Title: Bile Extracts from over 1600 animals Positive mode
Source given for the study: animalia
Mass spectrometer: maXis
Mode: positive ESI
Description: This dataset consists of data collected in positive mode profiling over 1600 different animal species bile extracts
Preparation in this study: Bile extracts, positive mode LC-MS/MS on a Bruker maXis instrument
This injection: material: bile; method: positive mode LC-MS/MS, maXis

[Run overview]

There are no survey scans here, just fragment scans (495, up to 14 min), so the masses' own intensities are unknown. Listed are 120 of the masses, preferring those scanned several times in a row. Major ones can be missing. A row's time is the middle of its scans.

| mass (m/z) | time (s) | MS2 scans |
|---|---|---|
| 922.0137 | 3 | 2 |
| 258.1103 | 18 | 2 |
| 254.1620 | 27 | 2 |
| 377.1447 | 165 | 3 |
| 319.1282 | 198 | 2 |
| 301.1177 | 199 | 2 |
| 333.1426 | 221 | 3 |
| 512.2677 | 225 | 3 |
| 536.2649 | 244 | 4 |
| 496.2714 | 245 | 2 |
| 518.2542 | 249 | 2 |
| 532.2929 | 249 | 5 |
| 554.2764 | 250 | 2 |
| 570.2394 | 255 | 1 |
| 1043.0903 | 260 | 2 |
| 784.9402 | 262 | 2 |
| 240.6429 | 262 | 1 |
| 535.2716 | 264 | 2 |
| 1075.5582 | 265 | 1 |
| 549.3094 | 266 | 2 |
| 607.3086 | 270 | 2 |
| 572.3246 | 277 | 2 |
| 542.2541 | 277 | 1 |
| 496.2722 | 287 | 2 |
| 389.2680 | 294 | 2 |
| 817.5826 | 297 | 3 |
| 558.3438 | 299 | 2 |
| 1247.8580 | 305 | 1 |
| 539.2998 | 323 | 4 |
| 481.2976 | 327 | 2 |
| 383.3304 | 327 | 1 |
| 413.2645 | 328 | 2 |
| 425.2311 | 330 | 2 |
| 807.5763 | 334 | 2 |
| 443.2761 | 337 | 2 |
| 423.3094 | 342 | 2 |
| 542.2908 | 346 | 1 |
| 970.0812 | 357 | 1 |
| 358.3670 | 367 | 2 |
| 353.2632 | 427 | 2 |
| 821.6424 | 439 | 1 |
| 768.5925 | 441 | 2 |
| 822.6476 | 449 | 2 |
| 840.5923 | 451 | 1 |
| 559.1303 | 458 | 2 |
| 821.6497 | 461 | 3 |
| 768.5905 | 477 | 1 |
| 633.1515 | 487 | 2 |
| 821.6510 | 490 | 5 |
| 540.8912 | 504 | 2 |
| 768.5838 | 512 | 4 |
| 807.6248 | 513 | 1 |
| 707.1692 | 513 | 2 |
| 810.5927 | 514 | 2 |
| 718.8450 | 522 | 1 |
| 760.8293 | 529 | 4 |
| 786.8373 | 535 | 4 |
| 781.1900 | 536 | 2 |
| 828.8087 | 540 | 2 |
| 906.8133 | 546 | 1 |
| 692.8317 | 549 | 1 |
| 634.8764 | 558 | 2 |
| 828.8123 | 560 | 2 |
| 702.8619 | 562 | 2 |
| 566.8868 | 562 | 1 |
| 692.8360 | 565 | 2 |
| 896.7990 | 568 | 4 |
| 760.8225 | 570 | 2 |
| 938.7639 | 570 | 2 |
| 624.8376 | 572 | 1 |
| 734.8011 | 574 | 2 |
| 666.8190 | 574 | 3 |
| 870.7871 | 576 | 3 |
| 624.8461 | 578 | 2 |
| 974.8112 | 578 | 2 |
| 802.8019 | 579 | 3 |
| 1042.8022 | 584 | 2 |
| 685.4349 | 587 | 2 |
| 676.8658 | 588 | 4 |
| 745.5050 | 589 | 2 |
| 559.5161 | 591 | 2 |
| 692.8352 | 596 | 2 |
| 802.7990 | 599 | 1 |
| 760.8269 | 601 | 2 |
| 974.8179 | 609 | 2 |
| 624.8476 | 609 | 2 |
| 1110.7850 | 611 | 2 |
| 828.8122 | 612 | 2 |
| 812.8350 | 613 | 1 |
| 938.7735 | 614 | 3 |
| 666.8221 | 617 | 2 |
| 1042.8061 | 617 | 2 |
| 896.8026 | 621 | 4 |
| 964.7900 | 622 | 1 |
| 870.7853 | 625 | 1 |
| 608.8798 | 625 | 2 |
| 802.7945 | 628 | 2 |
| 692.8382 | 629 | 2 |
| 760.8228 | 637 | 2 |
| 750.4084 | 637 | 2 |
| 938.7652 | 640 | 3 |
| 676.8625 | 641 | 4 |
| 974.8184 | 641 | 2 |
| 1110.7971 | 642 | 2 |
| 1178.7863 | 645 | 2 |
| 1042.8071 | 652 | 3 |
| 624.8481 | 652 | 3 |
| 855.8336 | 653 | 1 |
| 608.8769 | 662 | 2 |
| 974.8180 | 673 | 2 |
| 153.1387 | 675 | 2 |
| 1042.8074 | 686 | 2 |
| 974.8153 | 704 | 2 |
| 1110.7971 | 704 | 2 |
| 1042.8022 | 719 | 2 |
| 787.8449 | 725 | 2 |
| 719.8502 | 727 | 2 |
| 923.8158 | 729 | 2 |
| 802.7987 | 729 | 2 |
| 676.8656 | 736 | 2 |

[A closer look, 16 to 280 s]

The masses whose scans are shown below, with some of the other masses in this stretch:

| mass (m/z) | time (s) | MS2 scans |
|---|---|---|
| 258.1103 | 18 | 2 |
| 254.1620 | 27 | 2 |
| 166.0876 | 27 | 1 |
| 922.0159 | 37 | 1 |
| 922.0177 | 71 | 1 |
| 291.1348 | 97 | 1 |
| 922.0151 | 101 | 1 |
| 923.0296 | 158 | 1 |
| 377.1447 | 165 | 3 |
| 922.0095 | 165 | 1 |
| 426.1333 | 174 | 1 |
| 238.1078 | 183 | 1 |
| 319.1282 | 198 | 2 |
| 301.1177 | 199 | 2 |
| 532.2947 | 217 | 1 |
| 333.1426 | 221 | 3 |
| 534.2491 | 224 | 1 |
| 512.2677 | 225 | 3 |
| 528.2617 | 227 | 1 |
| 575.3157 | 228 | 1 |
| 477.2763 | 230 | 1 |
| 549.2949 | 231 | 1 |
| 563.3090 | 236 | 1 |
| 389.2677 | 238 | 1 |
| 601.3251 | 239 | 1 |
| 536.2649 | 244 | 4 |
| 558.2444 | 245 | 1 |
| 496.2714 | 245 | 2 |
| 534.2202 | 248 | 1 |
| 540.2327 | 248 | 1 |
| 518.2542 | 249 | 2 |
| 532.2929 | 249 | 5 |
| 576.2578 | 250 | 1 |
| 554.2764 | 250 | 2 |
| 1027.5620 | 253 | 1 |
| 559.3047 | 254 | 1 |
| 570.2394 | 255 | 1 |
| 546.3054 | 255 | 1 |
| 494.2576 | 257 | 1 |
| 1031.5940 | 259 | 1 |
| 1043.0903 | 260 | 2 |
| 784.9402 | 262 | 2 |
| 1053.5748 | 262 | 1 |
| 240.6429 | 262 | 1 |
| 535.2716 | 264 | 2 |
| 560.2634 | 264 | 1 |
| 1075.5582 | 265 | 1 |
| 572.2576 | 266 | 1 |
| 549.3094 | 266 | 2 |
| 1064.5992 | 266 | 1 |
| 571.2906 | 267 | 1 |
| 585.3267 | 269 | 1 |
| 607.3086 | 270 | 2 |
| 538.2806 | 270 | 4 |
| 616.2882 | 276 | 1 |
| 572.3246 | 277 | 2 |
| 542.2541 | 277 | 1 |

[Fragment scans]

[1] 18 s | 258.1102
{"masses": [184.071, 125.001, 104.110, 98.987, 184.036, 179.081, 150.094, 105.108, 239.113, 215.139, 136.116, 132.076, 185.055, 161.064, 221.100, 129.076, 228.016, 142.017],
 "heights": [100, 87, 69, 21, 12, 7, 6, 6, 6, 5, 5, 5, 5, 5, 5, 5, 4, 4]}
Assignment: Ion formula C8H21NO6P+; adduct and structure open. Likely class: Glycerophospholipids.
Assigned peaks: m/z 185.055 C5H14O5P+ loss of C3H7NO | m/z 184.071 C5H15NO4P+ loss of C3H6O2 | m/z 184.036 C4H11NO5P+ loss of C4H10O | m/z 125.001 C2H6O4P+

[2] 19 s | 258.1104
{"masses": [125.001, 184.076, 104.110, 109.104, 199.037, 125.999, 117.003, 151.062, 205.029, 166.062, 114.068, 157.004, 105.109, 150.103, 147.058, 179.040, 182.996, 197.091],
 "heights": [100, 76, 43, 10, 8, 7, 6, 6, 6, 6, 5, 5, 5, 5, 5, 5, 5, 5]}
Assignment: Ion formula C8H21NO6P+; adduct and structure open. This scan alone may not settle the call. Some main peaks are unassigned, so the spectrum may be mixed.

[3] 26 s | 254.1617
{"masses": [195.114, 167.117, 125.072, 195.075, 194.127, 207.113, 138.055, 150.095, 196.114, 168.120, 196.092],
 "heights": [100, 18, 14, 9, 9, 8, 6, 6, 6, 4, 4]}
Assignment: Tentatively Verpacamide A, NC(N)=NCCCC1NC(=O)C2CCCN2C1=O or a related isomer (C11H19N5O2, [M+H]+). Likely class: Carboxylic acids and derivatives.
Assigned peaks: m/z 195.114 C10H15N2O2+ loss of CH5N3 | m/z 194.127 C10H16N3O+ loss of CH4N2O | m/z 167.117 C9H15N2O+ loss of C2H5N3O | m/z 138.055 C7H8NO2+ | m/z 125.072 C6H9N2O+

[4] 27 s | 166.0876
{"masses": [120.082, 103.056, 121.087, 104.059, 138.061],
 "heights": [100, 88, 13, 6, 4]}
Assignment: Ion formula C9H12NO2+; adduct and structure open. This scan alone may not settle the call.

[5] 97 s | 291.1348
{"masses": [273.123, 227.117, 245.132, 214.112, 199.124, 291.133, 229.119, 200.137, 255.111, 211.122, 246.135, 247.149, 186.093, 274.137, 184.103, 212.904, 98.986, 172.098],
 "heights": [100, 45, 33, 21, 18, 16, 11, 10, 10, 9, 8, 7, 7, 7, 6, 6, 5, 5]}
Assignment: C15H19N2O4+; most likely C15H18N2O4 as [M+H]+. No structure assigned.
Assigned peaks: m/z 291.133 precursor | m/z 273.123 C15H17N2O3+ loss of H2O | m/z 255.111 C15H15N2O2+ loss of 2 H2O | m/z 227.117 C14H15N2O+ loss of CH2O2 + H2O | m/z 211.122 C14H15N2+ loss of CH4O4 | m/z 199.124 C13H15N2+ loss of C2H4O4 | m/z 172.098 C8H14NO3+

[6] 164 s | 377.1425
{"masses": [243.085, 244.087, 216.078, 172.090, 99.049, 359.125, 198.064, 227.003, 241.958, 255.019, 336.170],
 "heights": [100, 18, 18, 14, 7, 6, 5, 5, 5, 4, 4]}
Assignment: Riboflavin, Cc1cc2nc3c(=O)[nH]c(=O)nc-3n(CC(O)C(O)C(O)CO)c2cc1C; C17H20N4O6, [M+H]+. No standard was run. Likely class: Pteridines and derivatives.
Assigned peaks: m/z 216.078 C11H10N3O2+ | m/z 198.064 C11H8N3O+
Chance of each structure for C17H20N4O6 [M+H]+: Riboflavin, Cc1cc2nc3c(=O)[nH]c(=O)nc-3n(CC(O)C(O)C(O)CO)c2cc1C, p=93% | not listed, p=7%

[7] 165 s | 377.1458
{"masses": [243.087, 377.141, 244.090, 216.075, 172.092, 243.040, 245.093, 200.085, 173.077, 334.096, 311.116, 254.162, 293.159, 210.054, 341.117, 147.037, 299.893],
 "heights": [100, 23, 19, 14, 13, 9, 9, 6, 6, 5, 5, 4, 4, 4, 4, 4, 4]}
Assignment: Riboflavin, Cc1cc2nc3c(=O)[nH]c(=O)nc-3n(CC(O)C(O)C(O)CO)c2cc1C; C17H20N4O6, [M+H]+. No standard was run. Likely class: Pteridines and derivatives.
Assigned peaks: m/z 377.141 precursor | m/z 311.116 C16H15N4O3+ | m/z 293.159 C14H21N4O3+ loss of C3O3 | m/z 243.040 C12H7N2O4+ | m/z 216.075 C11H10N3O2+ | m/z 210.054 C13H8NO2+ | m/z 200.085 C4H14N3O6+
Chance of each structure for C17H20N4O6 [M+H]+: Riboflavin, Cc1cc2nc3c(=O)[nH]c(=O)nc-3n(CC(O)C(O)C(O)CO)c2cc1C, p=91% | not listed, p=9%

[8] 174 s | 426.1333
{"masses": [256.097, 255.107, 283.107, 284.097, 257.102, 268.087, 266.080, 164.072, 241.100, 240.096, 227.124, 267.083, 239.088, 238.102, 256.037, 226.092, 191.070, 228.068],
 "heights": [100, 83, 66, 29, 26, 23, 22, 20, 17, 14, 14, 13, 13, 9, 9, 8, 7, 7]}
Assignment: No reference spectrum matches. Formula candidates: C18H24N3O7S+ 0.13.

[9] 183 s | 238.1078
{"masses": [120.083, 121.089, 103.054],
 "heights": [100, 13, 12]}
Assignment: Ion formula C12H16NO4+; adduct and structure open. This scan alone may not settle the call. Some main peaks are unassigned, so the spectrum may be mixed.

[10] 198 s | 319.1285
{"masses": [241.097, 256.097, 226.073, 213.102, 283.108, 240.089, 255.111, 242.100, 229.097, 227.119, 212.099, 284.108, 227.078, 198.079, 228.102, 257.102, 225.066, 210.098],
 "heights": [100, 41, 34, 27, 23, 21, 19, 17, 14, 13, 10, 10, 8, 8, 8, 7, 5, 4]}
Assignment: C16H19N2O5+; most likely C16H18N2O5 as [M+H]+. No structure assigned.
Assigned peaks: m/z 283.108 C16H15N2O3+ loss of 2 H2O | m/z 256.097 C15H14NO3+ loss of CH5NO2 | m/z 255.111 C15H15N2O2+ loss of CH2O2 + H2O | m/z 241.097 C14H13N2O2+ loss of C2H6O3 | m/z 229.097 C13H13N2O2+ loss of C3H6O3 | m/z 228.102 C14H14NO2+ loss of C2H5NO3 | m/z 227.119 C14H15N2O+ loss of C2H4O4 | m/z 225.066 C13H9N2O2+ | m/z 213.102 C13H13N2O+
Chance of each structure for C16H18N2O5 [M+H]+: C=CC1=C(C)C(O)(C=C2NC(=O)C(CCC(=O)O)=C2C)NC1=O, p=10% | C=CC1=C(C)C(=O)NC1(O)C=C1NC(=O)C(CCC(=O)O)=C1C, p=8% | C=CC1=C(C)C(=O)NC1=CC1(O)NC(=O)C(CCC(=O)O)=C1C, p=5% | not listed, p=77%

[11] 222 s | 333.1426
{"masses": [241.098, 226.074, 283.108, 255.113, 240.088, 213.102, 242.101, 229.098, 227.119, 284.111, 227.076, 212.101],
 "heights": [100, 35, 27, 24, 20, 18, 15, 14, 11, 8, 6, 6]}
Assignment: C17H21N2O5+; most likely C17H20N2O5 as [M+H]+. No structure assigned.
Assigned peaks: m/z 283.108 C16H15N2O3+ | m/z 255.113 C15H15N2O2+ loss of C2H6O3 | m/z 241.098 C14H13N2O2+ loss of C3H8O3 | m/z 240.088 C11H14NO5+ loss of C6H7N | m/z 229.098 C13H13N2O2+ | m/z 227.119 C14H15N2O+ | m/z 213.102 C13H13N2O+

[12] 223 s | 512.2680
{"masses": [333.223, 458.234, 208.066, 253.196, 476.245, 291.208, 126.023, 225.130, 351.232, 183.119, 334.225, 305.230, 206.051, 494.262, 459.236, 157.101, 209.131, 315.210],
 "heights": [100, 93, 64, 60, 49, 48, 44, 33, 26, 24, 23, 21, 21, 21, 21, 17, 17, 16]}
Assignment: Ion formula C26H42NO7S+; adduct and structure open. Likely class: Steroids and steroid derivatives.
Assigned peaks: m/z 494.262 C26H40NO6S+ loss of H2O | m/z 476.245 C26H38NO5S+ loss of 2 H2O | m/z 458.234 C26H36NO4S+ loss of 3 H2O | m/z 225.130 C13H21OS+ | m/z 209.131 C16H17+ | m/z 183.119 C11H19S+ | m/z 157.101 C12H13+ | m/z 126.023 C2H8NO3S+

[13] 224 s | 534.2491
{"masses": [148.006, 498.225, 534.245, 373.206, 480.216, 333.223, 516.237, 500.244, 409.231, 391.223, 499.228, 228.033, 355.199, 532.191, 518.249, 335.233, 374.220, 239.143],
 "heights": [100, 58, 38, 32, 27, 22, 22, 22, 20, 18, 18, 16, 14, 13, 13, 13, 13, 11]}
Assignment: C26H41NNaO7S+; most likely C26H41NO7S as [M+Na]+. No structure assigned. Likely class: Steroids and steroid derivatives.
Assigned peaks: m/z 534.245 precursor | m/z 516.237 C26H39NNaO6S+ loss of H2O | m/z 409.231 C24H34NaO4+ | m/z 374.220 C18H32NO7+ | m/z 373.206 C19H33O5S+ | m/z 228.033 C9H10NO4S+
Chance of each structure for C26H41NO7S [M+Na]+: CC(CCC(=O)NCCS(=O)(=O)O)C1CCC2C3C(O)CC4=CC(=O)CCC4(C)C3CC(O)C12C (in silico), p=10% | not listed, p=90%

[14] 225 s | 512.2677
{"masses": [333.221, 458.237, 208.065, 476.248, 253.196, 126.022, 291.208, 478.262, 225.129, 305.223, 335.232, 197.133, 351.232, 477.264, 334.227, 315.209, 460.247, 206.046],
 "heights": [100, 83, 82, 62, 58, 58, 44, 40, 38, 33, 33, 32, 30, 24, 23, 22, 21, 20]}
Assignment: Elutes with scan 13, and together they fit one molecule, C26H41NO7S, as [M+Na]+ there and [M+H]+ here. That would make the ion C26H42NO7S+.
Assigned peaks: m/z 476.248 C26H38NO5S+ loss of 2 H2O | m/z 458.237 C26H36NO4S+ loss of 3 H2O | m/z 315.209 C24H27+ | m/z 305.223 C23H29+ | m/z 208.065 C7H14NO4S+ | m/z 197.133 C15H17+ | m/z 126.022 C2H8NO3S+

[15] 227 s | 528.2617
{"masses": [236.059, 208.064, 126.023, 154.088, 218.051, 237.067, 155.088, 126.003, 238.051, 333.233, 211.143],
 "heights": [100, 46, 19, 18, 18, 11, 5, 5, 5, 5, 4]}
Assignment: C26H42NO8S+; most likely C26H41NO8S as [M+H]+. No structure assigned. Likely class: Steroids and steroid derivatives. This scan alone may not settle the call.
Assigned peaks: m/z 236.059 C8H14NO5S+ | m/z 208.064 C7H14NO4S+ | m/z 155.088 C9H15S+ | m/z 126.023 C2H8NO3S+ | m/z 126.003 CH4NO6+
Chance of each structure: CC(CCC(=O)NCCS(=O)(=O)O)C1CCC2C3C(O)CC4CC(O)CCC4(C)C3C(=O)C(=O)C12C as [M+H]+ (in silico), p=10% | CC(CCC(=O)OCCS(=O)(=O)O)C1CCC2C3C(=O)CC4CC(=O)CCC4(C)C3CC(=O)C12C as [M+NH4]+, p=4% | not listed, p=86%

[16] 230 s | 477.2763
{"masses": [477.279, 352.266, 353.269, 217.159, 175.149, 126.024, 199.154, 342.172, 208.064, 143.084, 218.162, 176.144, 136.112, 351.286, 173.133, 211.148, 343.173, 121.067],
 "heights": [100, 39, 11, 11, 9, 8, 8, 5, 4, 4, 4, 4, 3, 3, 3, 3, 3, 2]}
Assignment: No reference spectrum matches. Formula candidates: C26H41N2O4S+ 0.14.

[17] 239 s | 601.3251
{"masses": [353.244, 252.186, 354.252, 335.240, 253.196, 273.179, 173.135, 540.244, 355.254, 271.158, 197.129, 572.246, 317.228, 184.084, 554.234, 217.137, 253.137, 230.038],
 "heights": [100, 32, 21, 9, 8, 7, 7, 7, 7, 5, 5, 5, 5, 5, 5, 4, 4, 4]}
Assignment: Tentative composition C30H49O12+. This scan alone may not settle the call. Some main peaks are unassigned, so the spectrum may be mixed.

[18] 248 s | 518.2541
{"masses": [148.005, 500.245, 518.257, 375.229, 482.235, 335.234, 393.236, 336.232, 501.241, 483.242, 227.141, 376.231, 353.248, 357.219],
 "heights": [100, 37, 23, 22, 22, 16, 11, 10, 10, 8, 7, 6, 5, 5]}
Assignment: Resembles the [M+Na]+ spectrum of Taurodeoxycholic acid (CC(CCC(=O)NCCS(=O)(=O)O)C1CCC2C3CCC4CC(O)CCC4(C)C3CC(O)C12C, m/z 522.2860); the precursor differs by -H4. That gives C26H41NO6S ([M+Na]+). Treat the relationship as a lead only.
Assigned peaks: m/z 518.257 precursor | m/z 500.245 C26H39NNaO5S+ loss of H2O | m/z 393.236 C24H34NaO3+

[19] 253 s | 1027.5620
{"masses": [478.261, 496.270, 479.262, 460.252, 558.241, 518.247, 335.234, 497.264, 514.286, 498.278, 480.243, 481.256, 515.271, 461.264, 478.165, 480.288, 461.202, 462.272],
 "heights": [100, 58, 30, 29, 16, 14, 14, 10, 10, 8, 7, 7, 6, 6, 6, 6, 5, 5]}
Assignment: Tentative composition C52H87N2O14S2+.

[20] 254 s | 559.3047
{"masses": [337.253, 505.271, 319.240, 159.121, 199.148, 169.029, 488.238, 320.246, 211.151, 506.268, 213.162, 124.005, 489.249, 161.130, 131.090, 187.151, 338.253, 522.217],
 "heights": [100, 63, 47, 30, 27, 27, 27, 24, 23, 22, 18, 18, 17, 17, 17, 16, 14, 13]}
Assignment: Tentative composition C27H47N2O8S+.
Assigned peaks: m/z 505.271 C27H41N2O5S+ loss of 3 H2O | m/z 489.249 C24H41O8S+ loss of C3H6N2 | m/z 211.151 C13H23S+ | m/z 199.148 C15H19+ | m/z 187.151 C11H23S+ | m/z 159.121 C9H19S+ | m/z 131.090 C7H15S+ | m/z 124.005 C2H6NO3S+
Chance of each structure for C27H43NO8S [M+NH4]+: CC(CCC(=O)NC(CS(=O)(=O)O)C(=O)O)C1CCC2C3C(O)CC4CC=CCC4(C)C3CC(O)C12C (in silico), p=12% | not listed, p=88%

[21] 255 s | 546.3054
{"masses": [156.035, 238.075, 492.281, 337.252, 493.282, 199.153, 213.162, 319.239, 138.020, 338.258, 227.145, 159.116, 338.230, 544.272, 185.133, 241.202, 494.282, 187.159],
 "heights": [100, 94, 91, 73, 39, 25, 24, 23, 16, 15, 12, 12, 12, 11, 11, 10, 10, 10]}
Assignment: C27H48NO8S+; most likely C27H47NO8S as [M+H]+. No structure assigned. Likely class: Steroids and steroid derivatives.
Assigned peaks: m/z 494.282 C23H44NO8S+ loss of C4H4 | m/z 492.281 C27H42NO5S+ loss of 3 H2O | m/z 319.239 C24H31+ | m/z 238.075 C8H16NO5S+ | m/z 213.162 C16H21+ | m/z 199.153 C12H23S+ | m/z 159.116 C12H15+ | m/z 138.020 C6H4NO3+
Chance of each structure for C27H47NO8S [M+H]+: CC(CCC(=O)NC(CO)CS(=O)(=O)O)C1CCC2C3C(O)CC4CC(O)CCC4(C)C3CC(O)C12C, p=45% | CC(CCC(=O)NCC(O)CS(=O)(=O)O)C1CCC2C3C(O)CC4CC(O)CCC4(C)C3CC(O)C12C (in silico), p=6% | not listed, p=49%

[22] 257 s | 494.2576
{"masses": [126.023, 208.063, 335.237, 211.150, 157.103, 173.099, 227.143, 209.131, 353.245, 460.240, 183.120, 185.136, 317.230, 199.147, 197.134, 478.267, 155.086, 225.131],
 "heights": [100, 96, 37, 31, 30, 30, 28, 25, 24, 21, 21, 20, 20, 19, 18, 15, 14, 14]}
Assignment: Tentative composition C26H40NO6S+. This scan alone may not settle the call.
Assigned peaks: m/z 353.245 C24H33O2+ | m/z 227.143 C16H19O+ | m/z 209.131 C16H17+ | m/z 208.063 C7H14NO4S+ | m/z 199.147 C15H19+ | m/z 185.136 C11H21S+ | m/z 183.120 C11H19S+ | m/z 173.099 C9H17OS+ | m/z 155.086 C12H11+ | m/z 126.023 C2H8NO3S+

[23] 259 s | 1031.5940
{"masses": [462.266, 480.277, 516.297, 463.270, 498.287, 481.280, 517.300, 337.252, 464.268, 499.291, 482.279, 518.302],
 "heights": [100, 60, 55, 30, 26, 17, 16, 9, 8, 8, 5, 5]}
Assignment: Tentative composition C52H91N2O14S2+. This scan alone may not settle the call.

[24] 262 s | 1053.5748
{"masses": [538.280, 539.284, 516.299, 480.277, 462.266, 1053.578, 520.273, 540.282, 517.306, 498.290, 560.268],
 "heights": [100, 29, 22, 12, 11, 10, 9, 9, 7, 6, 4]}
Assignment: Ion formula C52H90N2NaO14S2+; adduct and structure open. Some main peaks are unassigned, so the spectrum may be mixed.

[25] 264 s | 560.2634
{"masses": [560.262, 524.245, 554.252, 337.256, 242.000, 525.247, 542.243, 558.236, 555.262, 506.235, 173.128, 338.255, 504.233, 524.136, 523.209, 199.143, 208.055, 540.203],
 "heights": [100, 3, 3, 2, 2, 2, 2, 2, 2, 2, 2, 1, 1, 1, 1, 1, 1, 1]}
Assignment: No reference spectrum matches. No confident formula. Mass differences fit 2 H2O to 524.245, 3 H2O to 506.235.

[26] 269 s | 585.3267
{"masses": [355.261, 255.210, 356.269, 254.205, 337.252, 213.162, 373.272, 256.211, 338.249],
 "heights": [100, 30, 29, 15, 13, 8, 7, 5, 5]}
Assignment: Formula C30H48O11, ion [M+H]+. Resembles Cholic acid glucuronide (OC(=O)CCC(C)C1CCC2C3C(O)CC4CC(OC5OC(C(=O)O)C(O)C(O)C5O)CCC4(C)C3CC(O)C12C) but not peak for peak; possibly an isomer.
Assigned peaks: m/z 373.272 C24H37O3+ | m/z 355.261 C24H35O2+ | m/z 255.210 C19H27+ | m/z 213.162 C16H21+

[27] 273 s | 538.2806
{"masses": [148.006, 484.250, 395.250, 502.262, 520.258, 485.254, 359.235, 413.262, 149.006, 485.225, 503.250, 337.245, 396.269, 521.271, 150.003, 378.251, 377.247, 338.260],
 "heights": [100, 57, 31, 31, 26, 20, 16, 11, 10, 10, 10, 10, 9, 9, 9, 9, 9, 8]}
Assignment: C26H45NO7S, [M+Na]+: Taurocholic acid or an isomer (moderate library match). CC(CCC(O)=NCCS(=O)(=O)O)C1CCC2C3C(O)CC4CC(O)CCC4(C)C3CC(O)C12C. Class: Lipids and lipid-like molecules > Steroids and steroid derivatives.
Assigned peaks: m/z 413.262 C24H38NaO4+ | m/z 148.006 C4H6NO3S+

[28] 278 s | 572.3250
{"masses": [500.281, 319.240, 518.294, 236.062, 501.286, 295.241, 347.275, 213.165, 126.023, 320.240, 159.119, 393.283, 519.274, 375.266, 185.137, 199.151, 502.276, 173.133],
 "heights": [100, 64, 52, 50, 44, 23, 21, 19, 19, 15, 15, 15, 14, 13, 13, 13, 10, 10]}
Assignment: Tentative composition C29H50NO8S+. This ion alone may not settle the call.
Assigned peaks: m/z 519.274 C29H43O6S+ loss of 2 H2O + NH3 | m/z 518.294 C29H44NO5S+ loss of 3 H2O | m/z 500.281 C29H42NO4S+ | m/z 375.266 C27H35O+ | m/z 295.241 C22H31+ | m/z 199.151 C12H23S+ | m/z 185.137 C11H21S+ | m/z 173.133 C13H17+ | m/z 159.119 C9H19S+ | m/z 126.023 C2H8NO3S+

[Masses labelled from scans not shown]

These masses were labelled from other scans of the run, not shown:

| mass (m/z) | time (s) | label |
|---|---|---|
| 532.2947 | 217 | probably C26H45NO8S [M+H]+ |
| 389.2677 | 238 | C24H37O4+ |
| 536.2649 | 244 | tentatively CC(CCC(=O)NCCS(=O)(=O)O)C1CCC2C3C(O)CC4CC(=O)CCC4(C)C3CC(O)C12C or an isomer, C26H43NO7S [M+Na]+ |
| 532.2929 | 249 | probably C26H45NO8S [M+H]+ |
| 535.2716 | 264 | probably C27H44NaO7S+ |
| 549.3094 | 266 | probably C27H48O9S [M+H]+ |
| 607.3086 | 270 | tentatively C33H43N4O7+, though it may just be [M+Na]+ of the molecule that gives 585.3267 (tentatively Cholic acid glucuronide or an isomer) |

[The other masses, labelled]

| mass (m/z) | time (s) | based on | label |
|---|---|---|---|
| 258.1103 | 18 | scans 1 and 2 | C8H21NO6P+ |
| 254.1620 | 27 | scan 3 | tentatively Verpacamide A or an isomer, C11H19N5O2 [M+H]+ |
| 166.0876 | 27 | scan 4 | probably C9H12NO2+ |
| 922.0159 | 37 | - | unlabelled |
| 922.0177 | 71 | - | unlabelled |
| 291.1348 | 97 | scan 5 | probably C15H18N2O4 [M+H]+ |
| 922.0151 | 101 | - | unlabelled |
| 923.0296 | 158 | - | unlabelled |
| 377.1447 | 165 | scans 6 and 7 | Riboflavin, C17H20N4O6 [M+H]+ |
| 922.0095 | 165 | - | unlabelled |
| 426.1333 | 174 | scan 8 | unlabelled |
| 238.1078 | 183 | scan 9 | probably C12H16NO4+ (the spectrum may be mixed) |
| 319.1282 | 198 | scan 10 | probably C16H18N2O5 [M+H]+ |
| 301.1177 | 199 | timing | probably [M+H-H2O]+ of the molecule that gives 319.1282 (C16H18N2O5) |
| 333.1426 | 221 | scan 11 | probably C17H20N2O5 [M+H]+ |
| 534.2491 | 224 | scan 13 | probably C26H41NO7S [M+Na]+ |
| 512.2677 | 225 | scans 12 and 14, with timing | probably [M+H]+ of the molecule that gives 534.2491 (C26H41NO7S) |
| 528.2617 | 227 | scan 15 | probably C26H41NO8S [M+H]+ |
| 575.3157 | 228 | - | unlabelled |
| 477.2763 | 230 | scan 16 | unlabelled |
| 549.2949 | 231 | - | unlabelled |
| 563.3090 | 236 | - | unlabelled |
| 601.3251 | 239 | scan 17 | tentatively C30H49O12+ (the spectrum may be mixed) |
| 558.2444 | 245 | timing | probably [M+2Na-H]+ of the molecule that gives 536.2649 (C26H43NO7S) |
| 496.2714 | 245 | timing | probably [M+H-2H2O]+ of the molecule that gives 532.2929 (C26H45NO8S) |
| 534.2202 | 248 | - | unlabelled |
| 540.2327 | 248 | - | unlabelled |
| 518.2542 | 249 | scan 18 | probably C26H41NO6S [M+Na]+ |
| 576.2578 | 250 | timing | probably [M+2Na-H]+ of the molecule that gives 532.2929 (C26H45NO8S) |
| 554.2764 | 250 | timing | probably [M+Na]+ of the molecule that gives 532.2929 (C26H45NO8S) |
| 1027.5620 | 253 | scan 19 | tentatively C52H87N2O14S2+ |
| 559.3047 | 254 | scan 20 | tentatively C27H47N2O8S+ |
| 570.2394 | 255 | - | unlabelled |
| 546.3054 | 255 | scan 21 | probably C27H47NO8S [M+H]+ |
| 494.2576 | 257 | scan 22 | tentatively C26H40NO6S+ |
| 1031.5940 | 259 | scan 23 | tentatively C52H91N2O14S2+ |
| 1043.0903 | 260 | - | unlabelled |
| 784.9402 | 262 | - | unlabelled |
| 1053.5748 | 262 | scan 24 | probably C52H90N2NaO14S2+ (the spectrum may be mixed) |
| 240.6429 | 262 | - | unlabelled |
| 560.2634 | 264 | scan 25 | unlabelled |
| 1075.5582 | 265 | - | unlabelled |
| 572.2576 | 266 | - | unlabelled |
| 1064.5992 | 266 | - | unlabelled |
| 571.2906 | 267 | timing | probably [M+Na]+ of the molecule that gives 549.3094 (C27H48O9S) |
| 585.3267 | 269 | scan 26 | tentatively Cholic acid glucuronide or an isomer, C30H48O11 [M+H]+ |
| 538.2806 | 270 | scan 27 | tentatively Taurocholic acid or an isomer, C26H45NO7S [M+Na]+ |
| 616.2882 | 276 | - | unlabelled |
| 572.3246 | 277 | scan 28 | tentatively C29H50NO8S+ |
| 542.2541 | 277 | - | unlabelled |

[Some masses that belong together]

- At 198 s, 2 masses probably come from one molecule, C16H18N2O5: 319.1282 [M+H]+ and 301.1177 [M+H-H2O]+.
- At 224 s, 2 masses probably come from one molecule, C26H41NO7S: 534.2491 [M+Na]+ and 512.2677 [M+H]+.
- At 244 s, 2 masses probably come from one molecule, tentatively CC(CCC(=O)NCCS(=O)(=O)O)C1CCC2C3C(O)CC4CC(=O)CCC4(C)C3CC(O)C12C or an isomer (C26H43NO7S): 536.2649 [M+Na]+ and 558.2444 [M+2Na-H]+.
- At 249 s, 4 masses probably come from one molecule, C26H45NO8S: 532.2929 [M+H]+, 554.2764 [M+Na]+, 496.2714 [M+H-2H2O]+ and 576.2578 [M+2Na-H]+.
- At 266 s, 2 masses probably come from one molecule, C27H48O9S: 549.3094 [M+H]+ and 571.2906 [M+Na]+.